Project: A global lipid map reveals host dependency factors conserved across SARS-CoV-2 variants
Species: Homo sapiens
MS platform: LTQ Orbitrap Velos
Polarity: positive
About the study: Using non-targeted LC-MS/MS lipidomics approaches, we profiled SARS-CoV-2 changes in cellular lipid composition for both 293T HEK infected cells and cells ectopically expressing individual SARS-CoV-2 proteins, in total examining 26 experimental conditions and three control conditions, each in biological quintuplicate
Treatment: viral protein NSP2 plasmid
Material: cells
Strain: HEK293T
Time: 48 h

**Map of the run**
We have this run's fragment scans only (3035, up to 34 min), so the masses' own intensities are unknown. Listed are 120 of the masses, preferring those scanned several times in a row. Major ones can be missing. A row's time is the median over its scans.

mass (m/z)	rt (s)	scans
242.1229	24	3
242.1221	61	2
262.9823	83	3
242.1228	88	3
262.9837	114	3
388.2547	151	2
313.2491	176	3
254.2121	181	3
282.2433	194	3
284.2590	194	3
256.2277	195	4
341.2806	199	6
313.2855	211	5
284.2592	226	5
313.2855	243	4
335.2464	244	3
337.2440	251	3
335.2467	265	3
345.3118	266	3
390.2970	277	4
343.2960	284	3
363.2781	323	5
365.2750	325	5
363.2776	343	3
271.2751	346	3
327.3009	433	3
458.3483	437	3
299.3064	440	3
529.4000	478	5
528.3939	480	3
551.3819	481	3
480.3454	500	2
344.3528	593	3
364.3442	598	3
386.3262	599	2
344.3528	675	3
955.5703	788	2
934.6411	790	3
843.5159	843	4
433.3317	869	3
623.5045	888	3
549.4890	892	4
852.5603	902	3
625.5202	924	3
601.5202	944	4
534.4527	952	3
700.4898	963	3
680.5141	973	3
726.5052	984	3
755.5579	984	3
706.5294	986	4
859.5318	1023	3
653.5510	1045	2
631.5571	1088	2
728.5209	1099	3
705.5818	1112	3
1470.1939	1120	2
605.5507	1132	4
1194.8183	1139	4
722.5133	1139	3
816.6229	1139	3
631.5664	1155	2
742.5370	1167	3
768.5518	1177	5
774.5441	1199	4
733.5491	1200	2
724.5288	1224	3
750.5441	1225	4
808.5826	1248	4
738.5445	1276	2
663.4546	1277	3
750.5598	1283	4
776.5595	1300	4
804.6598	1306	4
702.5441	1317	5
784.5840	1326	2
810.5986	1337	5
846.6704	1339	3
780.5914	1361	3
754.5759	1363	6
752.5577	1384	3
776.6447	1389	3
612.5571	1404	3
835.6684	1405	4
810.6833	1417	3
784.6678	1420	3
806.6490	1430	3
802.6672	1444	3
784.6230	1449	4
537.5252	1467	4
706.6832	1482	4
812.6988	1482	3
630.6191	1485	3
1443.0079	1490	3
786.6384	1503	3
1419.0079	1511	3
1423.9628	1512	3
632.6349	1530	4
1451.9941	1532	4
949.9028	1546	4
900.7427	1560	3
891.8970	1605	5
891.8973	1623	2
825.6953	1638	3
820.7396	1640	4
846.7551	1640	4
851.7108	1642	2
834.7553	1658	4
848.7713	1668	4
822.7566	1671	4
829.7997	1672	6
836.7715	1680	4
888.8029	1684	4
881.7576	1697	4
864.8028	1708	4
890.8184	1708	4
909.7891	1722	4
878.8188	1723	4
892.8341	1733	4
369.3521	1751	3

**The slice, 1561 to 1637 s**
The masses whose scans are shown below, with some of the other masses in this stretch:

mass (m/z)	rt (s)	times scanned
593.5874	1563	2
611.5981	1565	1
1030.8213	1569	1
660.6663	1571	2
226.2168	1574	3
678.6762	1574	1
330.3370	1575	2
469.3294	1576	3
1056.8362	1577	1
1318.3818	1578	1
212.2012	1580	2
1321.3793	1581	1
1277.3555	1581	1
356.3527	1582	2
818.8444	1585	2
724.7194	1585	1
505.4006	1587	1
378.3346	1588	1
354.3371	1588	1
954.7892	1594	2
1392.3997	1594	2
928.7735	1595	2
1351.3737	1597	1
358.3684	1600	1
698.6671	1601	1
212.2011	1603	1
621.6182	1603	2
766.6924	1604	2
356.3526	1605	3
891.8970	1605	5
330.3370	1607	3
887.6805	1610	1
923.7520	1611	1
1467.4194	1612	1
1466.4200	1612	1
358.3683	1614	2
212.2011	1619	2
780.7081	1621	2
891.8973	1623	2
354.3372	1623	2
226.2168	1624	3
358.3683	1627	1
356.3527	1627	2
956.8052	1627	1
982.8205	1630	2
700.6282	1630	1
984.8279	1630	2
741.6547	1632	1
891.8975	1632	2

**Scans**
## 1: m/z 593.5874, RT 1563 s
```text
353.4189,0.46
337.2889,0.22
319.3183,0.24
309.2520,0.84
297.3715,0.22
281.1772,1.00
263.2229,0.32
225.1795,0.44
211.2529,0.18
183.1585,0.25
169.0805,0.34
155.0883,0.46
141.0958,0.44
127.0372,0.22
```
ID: Ion formula probably C39H77O3+. This ion alone may not settle the call. Much of the strong signal is not assigned to this ion.

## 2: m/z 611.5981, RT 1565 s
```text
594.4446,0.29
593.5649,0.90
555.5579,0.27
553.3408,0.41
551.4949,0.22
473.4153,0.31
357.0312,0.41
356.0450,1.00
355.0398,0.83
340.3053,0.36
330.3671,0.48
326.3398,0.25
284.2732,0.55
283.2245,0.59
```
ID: Ion formula probably C39H79O4+. A better scan would help confirm this. Much of the strong signal is not assigned to this ion.

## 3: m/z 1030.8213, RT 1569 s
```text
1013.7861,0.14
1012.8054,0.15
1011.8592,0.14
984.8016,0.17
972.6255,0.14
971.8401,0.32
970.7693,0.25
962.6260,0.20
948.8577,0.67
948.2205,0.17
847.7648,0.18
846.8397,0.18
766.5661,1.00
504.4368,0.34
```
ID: Ion formula probably C62H113NO8P+.

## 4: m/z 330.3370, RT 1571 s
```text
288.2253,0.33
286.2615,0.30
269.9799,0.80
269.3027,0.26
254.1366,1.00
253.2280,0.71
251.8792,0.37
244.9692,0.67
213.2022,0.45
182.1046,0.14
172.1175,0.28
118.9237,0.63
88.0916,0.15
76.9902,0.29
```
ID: Ion formula probably C20H44NO2+. Much of the strong signal is not assigned to this ion.

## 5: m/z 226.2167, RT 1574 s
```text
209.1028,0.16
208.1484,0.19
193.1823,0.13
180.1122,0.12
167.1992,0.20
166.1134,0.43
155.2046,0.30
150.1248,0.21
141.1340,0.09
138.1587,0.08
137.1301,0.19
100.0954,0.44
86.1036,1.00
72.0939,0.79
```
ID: Ion formula probably C14H28NO+. A better scan would help confirm this. Much of the strong signal is not assigned to this ion.

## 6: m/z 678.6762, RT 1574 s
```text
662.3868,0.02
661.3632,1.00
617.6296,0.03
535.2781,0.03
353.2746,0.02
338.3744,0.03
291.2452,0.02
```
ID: Ion formula probably C44H88NO3+. A better scan would help confirm this. Much of the strong signal is not assigned to this ion.

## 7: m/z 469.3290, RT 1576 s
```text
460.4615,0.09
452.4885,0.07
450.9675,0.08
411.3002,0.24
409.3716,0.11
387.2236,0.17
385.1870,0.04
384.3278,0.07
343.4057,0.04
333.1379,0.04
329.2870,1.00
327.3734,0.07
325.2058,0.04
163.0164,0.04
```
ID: Ion formula probably C28H46NaO4+. A better scan would help confirm this.

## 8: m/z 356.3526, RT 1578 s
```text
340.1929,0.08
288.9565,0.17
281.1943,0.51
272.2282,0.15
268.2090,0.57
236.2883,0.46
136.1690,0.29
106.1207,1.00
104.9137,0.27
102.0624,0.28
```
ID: Ion formula probably C22H46NO2+. Much of the strong signal is not assigned to this ion.

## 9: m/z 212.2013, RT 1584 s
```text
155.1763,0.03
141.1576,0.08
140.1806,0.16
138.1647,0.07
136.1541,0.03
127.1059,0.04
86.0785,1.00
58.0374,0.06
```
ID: Ion formula probably C13H26NO+. Much of the strong signal is not assigned to this ion.

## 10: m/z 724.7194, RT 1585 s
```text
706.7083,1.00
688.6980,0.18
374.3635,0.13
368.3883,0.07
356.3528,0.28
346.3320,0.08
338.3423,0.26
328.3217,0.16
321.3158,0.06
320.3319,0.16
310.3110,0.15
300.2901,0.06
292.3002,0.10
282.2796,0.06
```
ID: C46H94NO4+; most likely C46H93NO4 as [M+H]+. No structure assigned.
Peaks:
  m/z 282.2796 C18H36NO+
  m/z 292.3002 C20H38N+
  m/z 300.2901 C18H38NO2+
  m/z 310.3110 C20H40NO+
  m/z 320.3319 C22H42N+
  m/z 321.3158 C22H41O+
  m/z 328.3217 C20H42NO2+
  m/z 338.3423 C22H44NO+
  m/z 346.3320 C20H44NO3+
  m/z 356.3528 C22H46NO2+
  m/z 368.3883 C24H50NO+
  m/z 374.3635 C22H48NO3+
  m/z 688.6980 C46H90NO2+ (loss of 2 H2O)
  m/z 706.7083 C46H92NO3+ (loss of H2O)

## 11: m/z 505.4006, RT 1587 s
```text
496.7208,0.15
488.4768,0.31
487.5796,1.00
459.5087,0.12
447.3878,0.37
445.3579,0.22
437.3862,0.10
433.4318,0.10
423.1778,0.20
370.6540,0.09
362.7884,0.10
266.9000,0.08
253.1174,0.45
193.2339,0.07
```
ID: Ion formula probably C30H53N2O4+. A better scan would help confirm this. Much of the strong signal is not assigned to this ion.

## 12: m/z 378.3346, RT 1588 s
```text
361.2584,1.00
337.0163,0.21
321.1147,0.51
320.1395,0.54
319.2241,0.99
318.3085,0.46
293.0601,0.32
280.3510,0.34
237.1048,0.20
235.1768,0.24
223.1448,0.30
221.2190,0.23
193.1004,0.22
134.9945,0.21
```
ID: Ion formula probably C22H45NNaO2+. This ion alone may not settle the call. Much of the strong signal is not assigned to this ion.

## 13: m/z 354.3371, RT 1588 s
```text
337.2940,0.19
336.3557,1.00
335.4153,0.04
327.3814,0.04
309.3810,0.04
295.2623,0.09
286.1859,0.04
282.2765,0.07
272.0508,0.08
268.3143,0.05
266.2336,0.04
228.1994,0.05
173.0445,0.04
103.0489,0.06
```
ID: Ion formula probably C22H44NO2+. Much of the strong signal is not assigned to this ion.

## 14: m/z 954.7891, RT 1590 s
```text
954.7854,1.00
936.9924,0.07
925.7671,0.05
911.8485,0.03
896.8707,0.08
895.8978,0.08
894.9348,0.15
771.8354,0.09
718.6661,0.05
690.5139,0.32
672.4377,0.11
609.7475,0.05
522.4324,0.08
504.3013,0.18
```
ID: Ion formula probably C56H109NO8P+. This ion alone may not settle the call.

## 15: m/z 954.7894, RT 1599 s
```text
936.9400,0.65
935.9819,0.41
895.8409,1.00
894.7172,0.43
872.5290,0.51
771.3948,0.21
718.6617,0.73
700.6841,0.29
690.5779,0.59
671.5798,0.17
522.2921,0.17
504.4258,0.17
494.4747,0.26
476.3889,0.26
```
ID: Ion formula probably C56H109NO8P+. This ion alone may not settle the call.

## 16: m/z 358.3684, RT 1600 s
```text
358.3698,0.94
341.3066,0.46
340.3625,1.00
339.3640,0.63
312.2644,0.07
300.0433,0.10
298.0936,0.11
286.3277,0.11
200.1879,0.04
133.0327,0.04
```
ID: Ion formula probably C22H48NO2+.

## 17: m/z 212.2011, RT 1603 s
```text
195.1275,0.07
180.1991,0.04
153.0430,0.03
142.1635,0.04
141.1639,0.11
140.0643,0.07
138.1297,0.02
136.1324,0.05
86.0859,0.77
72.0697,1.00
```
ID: Ion formula probably C13H26NO+. A better scan would help confirm this. Much of the strong signal is not assigned to this ion.

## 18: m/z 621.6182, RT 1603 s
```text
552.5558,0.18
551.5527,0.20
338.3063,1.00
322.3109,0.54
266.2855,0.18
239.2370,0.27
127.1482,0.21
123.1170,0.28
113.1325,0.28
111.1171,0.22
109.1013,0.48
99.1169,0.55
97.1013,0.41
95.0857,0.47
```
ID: Small ions: 127.1482 C9H19+, 123.1170 C9H15+, 113.1325 C8H17+, 111.1171 C8H15+, 109.1013 C8H13+, 99.1169 C7H15+, 97.1013 C7H13+, 95.0857 C7H11+.

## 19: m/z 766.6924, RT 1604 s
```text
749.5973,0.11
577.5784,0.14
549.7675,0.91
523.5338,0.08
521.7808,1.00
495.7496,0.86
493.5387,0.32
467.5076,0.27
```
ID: Ion formula probably C47H92NO6+. A better scan would help confirm this. Much of the strong signal is not assigned to this ion.

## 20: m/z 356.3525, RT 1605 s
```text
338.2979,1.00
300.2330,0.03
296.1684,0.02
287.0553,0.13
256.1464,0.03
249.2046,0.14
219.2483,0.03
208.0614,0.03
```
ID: Ion formula probably C22H46NO2+. Much of the strong signal is not assigned to this ion.

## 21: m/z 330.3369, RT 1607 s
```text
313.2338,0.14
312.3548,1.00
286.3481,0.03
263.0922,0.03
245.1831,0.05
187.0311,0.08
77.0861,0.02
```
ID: Ion formula probably C20H44NO2+. Much of the strong signal is not assigned to this ion.

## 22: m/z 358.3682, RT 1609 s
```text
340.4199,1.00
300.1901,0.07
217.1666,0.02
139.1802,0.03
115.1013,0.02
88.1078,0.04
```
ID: Ion formula probably C22H48NO2+. Much of the strong signal is not assigned to this ion.

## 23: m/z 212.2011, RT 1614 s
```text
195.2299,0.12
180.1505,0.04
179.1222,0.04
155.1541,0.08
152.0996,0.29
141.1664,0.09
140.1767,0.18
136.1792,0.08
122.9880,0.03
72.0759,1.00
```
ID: Ion formula probably C13H26NO+. Much of the strong signal is not assigned to this ion.

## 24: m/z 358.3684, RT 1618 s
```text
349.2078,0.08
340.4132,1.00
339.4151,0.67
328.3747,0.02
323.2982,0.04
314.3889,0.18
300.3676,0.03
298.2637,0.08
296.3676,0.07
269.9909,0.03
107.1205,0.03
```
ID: Ion formula probably C22H48NO2+. Much of the strong signal is not assigned to this ion.

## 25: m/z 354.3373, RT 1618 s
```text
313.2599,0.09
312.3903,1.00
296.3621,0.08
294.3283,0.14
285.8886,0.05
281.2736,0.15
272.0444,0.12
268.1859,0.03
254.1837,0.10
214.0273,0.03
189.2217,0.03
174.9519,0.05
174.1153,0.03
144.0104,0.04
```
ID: Ion formula probably C22H44NO2+. Much of the strong signal is not assigned to this ion.

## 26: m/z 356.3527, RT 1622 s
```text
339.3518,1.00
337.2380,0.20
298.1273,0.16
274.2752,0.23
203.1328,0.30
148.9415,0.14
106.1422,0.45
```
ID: Ion formula C22H46NO2+; adduct and structure open. A better scan would help confirm this. Much of the strong signal is not assigned to this ion.

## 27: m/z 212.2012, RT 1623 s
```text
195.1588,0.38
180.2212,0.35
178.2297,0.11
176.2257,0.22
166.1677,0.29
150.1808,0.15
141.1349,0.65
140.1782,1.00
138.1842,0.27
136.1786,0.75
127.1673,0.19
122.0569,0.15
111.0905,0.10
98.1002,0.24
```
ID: Ion formula probably C13H26NO+. Much of the strong signal is not assigned to this ion.

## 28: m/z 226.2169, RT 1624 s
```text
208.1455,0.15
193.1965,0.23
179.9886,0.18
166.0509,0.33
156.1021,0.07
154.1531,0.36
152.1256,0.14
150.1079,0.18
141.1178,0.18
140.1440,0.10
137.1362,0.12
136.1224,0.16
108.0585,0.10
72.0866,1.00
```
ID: Ion formula probably C14H28NO+. A better scan would help confirm this. Much of the strong signal is not assigned to this ion.

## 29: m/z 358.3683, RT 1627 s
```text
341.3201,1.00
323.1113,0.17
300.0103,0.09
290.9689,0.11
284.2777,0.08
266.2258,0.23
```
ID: Ion formula probably C22H48NO2+. Much of the strong signal is not assigned to this ion.

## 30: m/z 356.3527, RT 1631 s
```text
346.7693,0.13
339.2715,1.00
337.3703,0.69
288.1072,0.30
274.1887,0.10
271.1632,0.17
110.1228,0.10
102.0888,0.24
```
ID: Ion formula C22H46NO2+; adduct and structure open. Much of the strong signal is not assigned to this ion.

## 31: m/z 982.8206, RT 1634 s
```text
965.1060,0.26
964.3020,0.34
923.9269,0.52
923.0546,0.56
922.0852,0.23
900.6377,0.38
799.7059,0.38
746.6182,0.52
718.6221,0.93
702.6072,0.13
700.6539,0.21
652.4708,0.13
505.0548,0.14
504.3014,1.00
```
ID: Ion formula C58H113NO8P+; adduct and structure open. This ion alone may not settle the call.

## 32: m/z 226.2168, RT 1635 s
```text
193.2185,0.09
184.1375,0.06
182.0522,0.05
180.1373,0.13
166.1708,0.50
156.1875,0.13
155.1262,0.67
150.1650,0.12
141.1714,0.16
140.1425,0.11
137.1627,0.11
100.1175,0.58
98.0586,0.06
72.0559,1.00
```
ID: Ion formula C14H28NO+; adduct and structure open. A better scan would help confirm this. Much of the strong signal is not assigned to this ion.

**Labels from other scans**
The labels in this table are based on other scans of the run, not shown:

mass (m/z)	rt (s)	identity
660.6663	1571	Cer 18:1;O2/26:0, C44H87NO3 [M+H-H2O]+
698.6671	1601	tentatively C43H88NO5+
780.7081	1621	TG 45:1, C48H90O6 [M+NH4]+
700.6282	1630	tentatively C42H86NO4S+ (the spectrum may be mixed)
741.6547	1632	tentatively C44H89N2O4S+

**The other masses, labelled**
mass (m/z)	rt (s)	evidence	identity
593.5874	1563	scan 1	tentatively C39H77O3+ (the spectrum may be mixed)
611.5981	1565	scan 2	tentatively C39H79O4+ (the spectrum may be mixed)
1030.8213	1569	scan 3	tentatively C62H113NO8P+
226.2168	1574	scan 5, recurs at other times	tentatively C14H28NO+ (the spectrum may be mixed) (perhaps background, or a peak's tail)
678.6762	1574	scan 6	tentatively C44H88NO3+ (the spectrum may be mixed)
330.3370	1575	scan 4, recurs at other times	tentatively C20H44NO2+ (the spectrum may be mixed) (perhaps background, or a peak's tail)
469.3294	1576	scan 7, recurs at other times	tentatively C28H46NaO4+ (perhaps background, or a peak's tail)
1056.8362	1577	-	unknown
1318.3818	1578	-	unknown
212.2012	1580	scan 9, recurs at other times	tentatively C13H26NO+ (the spectrum may be mixed) (perhaps background, or a peak's tail)
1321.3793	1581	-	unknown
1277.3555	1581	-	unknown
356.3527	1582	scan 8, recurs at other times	tentatively C22H46NO2+ (the spectrum may be mixed) (perhaps background, or a peak's tail)
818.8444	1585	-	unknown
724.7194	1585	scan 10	probably C46H93NO4 [M+H]+
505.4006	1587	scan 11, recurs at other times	tentatively C30H53N2O4+ (the spectrum may be mixed) (perhaps background, or a peak's tail)
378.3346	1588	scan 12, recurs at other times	tentatively C22H45NNaO2+ (the spectrum may be mixed) (perhaps background, or a peak's tail)
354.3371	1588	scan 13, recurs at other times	tentatively C22H44NO2+ (the spectrum may be mixed) (perhaps background, or a peak's tail)
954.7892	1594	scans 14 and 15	tentatively C56H109NO8P+
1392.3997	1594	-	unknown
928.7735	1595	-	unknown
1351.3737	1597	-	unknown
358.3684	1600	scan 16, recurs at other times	tentatively C22H48NO2+ (perhaps background, or a peak's tail)
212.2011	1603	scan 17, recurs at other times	tentatively C13H26NO+ (the spectrum may be mixed) (perhaps background, or a peak's tail)
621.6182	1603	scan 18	unknown
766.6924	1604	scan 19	tentatively C47H92NO6+ (the spectrum may be mixed)
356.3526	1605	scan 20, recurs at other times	tentatively C22H46NO2+ (the spectrum may be mixed) (perhaps background, or a peak's tail)
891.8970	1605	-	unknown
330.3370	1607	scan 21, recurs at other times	tentatively C20H44NO2+ (the spectrum may be mixed) (perhaps background, or a peak's tail)
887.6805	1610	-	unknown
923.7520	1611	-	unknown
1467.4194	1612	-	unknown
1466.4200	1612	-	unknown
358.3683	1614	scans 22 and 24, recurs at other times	tentatively C22H48NO2+ (the spectrum may be mixed) (perhaps background, or a peak's tail)
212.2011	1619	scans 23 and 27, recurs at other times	tentatively C13H26NO+ (the spectrum may be mixed) (perhaps background, or a peak's tail)
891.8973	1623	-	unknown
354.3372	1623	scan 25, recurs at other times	tentatively C22H44NO2+ (the spectrum may be mixed) (perhaps background, or a peak's tail)
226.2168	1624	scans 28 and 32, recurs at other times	tentatively C14H28NO+ (the spectrum may be mixed) (perhaps background, or a peak's tail)
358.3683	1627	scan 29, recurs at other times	tentatively C22H48NO2+ (the spectrum may be mixed) (perhaps background, or a peak's tail)
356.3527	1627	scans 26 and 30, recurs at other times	probably C22H46NO2+ (the spectrum may be mixed) (perhaps background, or a peak's tail)
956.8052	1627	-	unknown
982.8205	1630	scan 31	probably C58H113NO8P+
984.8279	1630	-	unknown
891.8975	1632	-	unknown